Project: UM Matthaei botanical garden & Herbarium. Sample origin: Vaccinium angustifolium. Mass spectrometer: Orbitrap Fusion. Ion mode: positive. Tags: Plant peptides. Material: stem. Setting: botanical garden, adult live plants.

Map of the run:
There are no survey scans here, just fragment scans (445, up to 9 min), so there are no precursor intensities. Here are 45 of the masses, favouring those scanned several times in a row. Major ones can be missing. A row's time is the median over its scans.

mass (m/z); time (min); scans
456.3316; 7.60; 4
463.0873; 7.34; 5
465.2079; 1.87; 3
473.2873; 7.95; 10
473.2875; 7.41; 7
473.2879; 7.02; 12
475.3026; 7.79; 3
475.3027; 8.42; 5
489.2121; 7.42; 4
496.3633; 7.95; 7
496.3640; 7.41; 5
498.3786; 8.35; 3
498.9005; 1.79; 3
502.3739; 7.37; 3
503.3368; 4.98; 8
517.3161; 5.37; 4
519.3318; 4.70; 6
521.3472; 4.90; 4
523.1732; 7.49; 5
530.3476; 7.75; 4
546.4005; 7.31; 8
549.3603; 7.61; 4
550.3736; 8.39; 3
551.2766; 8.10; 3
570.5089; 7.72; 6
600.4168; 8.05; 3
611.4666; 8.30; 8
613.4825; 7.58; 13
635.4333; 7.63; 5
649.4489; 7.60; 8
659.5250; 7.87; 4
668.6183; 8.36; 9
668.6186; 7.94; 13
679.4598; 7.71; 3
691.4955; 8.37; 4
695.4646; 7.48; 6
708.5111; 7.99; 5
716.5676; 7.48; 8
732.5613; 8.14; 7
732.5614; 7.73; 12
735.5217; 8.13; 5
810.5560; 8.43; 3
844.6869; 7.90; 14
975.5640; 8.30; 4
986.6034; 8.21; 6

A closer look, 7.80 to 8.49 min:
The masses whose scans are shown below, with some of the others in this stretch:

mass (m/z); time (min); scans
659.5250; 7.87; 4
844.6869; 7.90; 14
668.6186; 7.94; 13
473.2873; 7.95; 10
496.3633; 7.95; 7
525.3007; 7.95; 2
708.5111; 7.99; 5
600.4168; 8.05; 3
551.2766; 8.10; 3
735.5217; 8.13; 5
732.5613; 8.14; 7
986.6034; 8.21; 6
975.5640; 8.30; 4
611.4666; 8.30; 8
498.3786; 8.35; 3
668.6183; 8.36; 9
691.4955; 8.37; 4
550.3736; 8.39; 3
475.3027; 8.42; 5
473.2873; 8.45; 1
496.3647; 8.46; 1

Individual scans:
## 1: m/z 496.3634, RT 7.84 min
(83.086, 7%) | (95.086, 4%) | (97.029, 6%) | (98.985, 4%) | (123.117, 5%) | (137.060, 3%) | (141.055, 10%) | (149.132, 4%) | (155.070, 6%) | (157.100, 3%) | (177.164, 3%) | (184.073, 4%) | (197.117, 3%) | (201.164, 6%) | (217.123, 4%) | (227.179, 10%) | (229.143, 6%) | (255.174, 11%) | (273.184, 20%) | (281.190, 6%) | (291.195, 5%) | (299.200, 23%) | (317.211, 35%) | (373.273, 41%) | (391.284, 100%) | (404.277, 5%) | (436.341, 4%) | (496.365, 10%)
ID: Best ion formula, uncertain: C28H50NO6+. Confidence 0.59.
Annotated peaks: 496.365 = C28H50NO6+ (precursor) | 436.341 = C26H46NO4+ loss of C2H4O2 | 391.284 = C24H39O4+ loss of C4H11NO2 | 291.195 = C18H27O3+ | 255.174 = C18H23O+ | 229.143 = C12H21O4+ | 227.179 = C17H23+ | 217.123 = C14H17O2+ | 201.164 = C15H21+ | 155.070 = C8H11O3+ | 141.055 = C7H9O3+ | 123.117 = C9H15+ | 97.029 = C5H5O2+ | 83.086 = C6H11+

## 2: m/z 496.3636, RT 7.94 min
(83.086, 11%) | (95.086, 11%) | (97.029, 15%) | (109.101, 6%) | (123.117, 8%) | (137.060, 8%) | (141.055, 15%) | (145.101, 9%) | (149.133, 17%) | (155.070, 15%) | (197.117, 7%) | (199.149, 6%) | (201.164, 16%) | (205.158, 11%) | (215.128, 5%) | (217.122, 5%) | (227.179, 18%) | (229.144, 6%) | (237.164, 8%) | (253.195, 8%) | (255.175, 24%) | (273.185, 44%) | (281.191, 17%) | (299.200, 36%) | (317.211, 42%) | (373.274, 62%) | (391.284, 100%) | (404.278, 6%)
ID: Best ion formula, uncertain: C28H50NO6+. Confidence 0.59.
Annotated peaks: 391.284 = C24H39O4+ loss of C4H11NO2 | 255.175 = C18H23O+ | 253.195 = C19H25+ | 237.164 = C18H21+ | 229.144 = C12H21O4+ | 227.179 = C17H23+ | 217.122 = C14H17O2+ | 215.128 = C11H19O4+ | 205.158 = C14H21O+ | 201.164 = C15H21+ | 199.149 = C15H19+ | 197.117 = C11H17O3+ | 155.070 = C8H11O3+ | 149.133 = C11H17+ | 145.101 = C11H13+ | 141.055 = C7H9O3+ | 137.060 = C8H9O2+ | 123.117 = C9H15+ | 109.101 = C8H13+ | 97.029 = C5H5O2+ | 95.086 = C7H11+ | 83.086 = C6H11+

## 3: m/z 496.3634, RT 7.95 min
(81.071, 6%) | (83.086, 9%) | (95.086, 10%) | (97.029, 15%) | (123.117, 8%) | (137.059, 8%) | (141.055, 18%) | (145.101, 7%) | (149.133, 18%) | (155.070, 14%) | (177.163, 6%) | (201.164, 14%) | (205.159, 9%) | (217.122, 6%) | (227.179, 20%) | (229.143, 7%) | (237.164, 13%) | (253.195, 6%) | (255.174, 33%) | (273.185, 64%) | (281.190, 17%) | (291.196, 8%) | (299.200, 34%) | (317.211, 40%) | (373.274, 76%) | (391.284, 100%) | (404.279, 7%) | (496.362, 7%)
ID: Best ion formula, uncertain: C28H50NO6+. Confidence 0.59.
Annotated peaks: 496.362 = C28H50NO6+ (precursor) | 391.284 = C24H39O4+ loss of C4H11NO2 | 291.196 = C18H27O3+ | 255.174 = C18H23O+ | 253.195 = C19H25+ | 237.164 = C18H21+ | 229.143 = C12H21O4+ | 227.179 = C17H23+ | 217.122 = C14H17O2+ | 205.159 = C14H21O+ | 201.164 = C15H21+ | 177.163 = C13H21+ | 155.070 = C8H11O3+ | 149.133 = C11H17+ | 145.101 = C11H13+ | 141.055 = C7H9O3+ | 137.059 = C8H9O2+ | 123.117 = C9H15+ | 97.029 = C5H5O2+ | 95.086 = C7H11+ | 83.086 = C6H11+ | 81.071 = C6H9+

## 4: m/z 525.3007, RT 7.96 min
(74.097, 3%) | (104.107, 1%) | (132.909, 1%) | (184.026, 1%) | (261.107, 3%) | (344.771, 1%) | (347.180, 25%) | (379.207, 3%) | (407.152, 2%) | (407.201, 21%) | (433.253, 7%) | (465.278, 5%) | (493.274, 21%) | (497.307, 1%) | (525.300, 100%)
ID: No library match. Tentative formulas, best first: C27H45N2O6S+ 0.11. Losses from the precursor: CH4O to 493.274, C2H4O2 to 465.278. Fragments with one fitting formula: 74.097 C4H12N+.

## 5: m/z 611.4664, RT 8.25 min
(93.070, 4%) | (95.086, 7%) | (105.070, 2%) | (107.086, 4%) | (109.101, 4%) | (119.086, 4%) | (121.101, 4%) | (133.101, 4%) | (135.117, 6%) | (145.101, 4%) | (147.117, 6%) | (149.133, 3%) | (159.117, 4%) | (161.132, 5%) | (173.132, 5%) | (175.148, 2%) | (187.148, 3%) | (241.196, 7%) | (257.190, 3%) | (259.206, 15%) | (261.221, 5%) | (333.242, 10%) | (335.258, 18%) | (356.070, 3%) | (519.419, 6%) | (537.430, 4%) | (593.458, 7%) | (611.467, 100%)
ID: Composition C39H63O5+; not identified further. Confidence 0.99.
Annotated peaks: 611.467 = C39H63O5+ (precursor) | 593.458 = C39H61O4+ loss of H2O | 537.430 = C36H57O3+ loss of C3H6O2 | 519.419 = C36H55O2+ loss of C3H8O3 | 335.258 = C21H35O3+ | 333.242 = C21H33O3+ | 261.221 = C18H29O+ | 259.206 = C18H27O+ | 257.190 = C18H25O+ | 241.196 = C18H25+ | 187.148 = C14H19+ | 175.148 = C13H19+ | 173.132 = C13H17+ | 161.132 = C12H17+ | 159.117 = C12H15+ | 149.133 = C11H17+ | 147.117 = C11H15+ | 145.101 = C11H13+ | 135.117 = C10H15+ | 133.101 = C10H13+ | 121.101 = C9H13+ | 119.086 = C9H11+ | 109.101 = C8H13+ | 107.086 = C8H11+ | 105.070 = C8H9+ | 95.086 = C7H11+ | 93.070 = C7H9+

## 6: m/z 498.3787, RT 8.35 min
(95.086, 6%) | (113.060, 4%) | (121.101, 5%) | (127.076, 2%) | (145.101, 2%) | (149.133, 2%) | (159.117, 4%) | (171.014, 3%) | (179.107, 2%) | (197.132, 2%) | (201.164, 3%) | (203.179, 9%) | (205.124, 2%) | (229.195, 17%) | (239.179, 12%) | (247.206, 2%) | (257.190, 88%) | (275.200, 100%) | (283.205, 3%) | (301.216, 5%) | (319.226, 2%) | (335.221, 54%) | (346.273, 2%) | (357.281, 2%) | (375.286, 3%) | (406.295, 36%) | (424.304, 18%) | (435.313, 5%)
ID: Best ion formula, uncertain: C28H52NO6+. This scan alone may not settle the call. Much of the strong signal is not assigned to this ion.

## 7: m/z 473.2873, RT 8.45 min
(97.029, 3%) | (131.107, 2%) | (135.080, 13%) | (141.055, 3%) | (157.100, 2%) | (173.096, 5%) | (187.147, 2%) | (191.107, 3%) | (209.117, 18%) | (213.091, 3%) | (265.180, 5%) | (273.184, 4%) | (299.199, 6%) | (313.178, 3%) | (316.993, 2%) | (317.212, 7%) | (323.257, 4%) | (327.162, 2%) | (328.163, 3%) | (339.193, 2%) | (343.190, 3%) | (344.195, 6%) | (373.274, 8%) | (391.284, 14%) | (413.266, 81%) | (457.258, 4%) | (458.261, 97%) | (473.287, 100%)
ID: C26H42NaO6+; most likely C26H42O6 as [M+Na]+. No structure assigned. Confidence 0.85.
Annotated peaks: 473.287 = C26H42NaO6+ (precursor) | 457.258 = C25H38NaO6+ loss of CH4 | 413.266 = C24H38NaO4+ loss of C2H4O2 | 373.274 = C24H37O3+ loss of C2H5NaO3 | 317.212 = C20H29O3+ loss of C6H13NaO3 | 273.184 = C18H25O2+ | 265.180 = C16H25O3+ | 209.117 = C12H17O3+ | 173.096 = C12H13O+ | 135.080 = C9H11O+

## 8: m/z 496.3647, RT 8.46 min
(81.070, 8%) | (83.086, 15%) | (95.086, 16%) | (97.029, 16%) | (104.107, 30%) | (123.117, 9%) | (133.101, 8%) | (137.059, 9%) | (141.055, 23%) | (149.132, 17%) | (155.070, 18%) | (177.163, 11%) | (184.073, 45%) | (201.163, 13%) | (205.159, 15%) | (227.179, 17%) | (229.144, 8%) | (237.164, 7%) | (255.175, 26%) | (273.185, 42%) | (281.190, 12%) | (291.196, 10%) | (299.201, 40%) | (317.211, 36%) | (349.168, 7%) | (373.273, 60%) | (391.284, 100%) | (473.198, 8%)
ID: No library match. No confident formula. Fragments with one fitting formula: 149.132 C11H17+, 133.101 C10H13+, 123.117 C9H15+, 104.107 C5H14NO+, 97.029 C5H5O2+, 95.086 C7H11+, 83.086 C6H11+, 81.070 C6H9+. Possible markers: 104.107 (choline).

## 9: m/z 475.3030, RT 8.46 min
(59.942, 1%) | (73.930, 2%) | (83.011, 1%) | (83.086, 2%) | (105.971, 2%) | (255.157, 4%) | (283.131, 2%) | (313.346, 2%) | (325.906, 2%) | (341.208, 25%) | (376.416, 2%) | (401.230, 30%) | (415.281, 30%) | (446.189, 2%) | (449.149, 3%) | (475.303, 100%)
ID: C26H44NaO6+; most likely C26H44O6 as [M+Na]+. No structure assigned. Confidence 0.97.
Annotated peaks: 475.303 = C26H44NaO6+ (precursor) | 415.281 = C24H40NaO4+ loss of C2H4O2 | 401.230 = C22H34NaO5+ loss of C4H10O | 341.208 = C20H30NaO3+ loss of C6H14O3 | 255.157 = C12H24NaO4+ | 83.086 = C6H11+ | 83.011 = C2H4NaO2+

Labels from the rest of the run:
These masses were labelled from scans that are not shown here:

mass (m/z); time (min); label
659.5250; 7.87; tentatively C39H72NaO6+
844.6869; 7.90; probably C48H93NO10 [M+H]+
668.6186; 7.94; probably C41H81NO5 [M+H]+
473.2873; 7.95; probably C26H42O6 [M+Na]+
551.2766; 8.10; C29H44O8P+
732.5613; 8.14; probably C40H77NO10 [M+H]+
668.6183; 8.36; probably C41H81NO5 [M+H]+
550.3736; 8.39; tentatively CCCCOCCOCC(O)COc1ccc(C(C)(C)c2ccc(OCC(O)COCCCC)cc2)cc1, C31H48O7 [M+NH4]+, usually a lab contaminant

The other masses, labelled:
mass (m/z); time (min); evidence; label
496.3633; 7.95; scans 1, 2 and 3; tentatively C28H50NO6+
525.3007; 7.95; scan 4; not assigned
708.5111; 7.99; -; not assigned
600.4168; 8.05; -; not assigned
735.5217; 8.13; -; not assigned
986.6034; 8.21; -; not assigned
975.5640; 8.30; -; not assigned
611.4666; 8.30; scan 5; C39H63O5+
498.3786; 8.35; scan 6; tentatively C28H52NO6+ (the spectrum may be mixed)
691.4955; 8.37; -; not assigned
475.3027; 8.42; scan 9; probably C26H44O6 [M+Na]+
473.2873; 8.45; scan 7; probably C26H42O6 [M+Na]+
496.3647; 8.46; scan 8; not assigned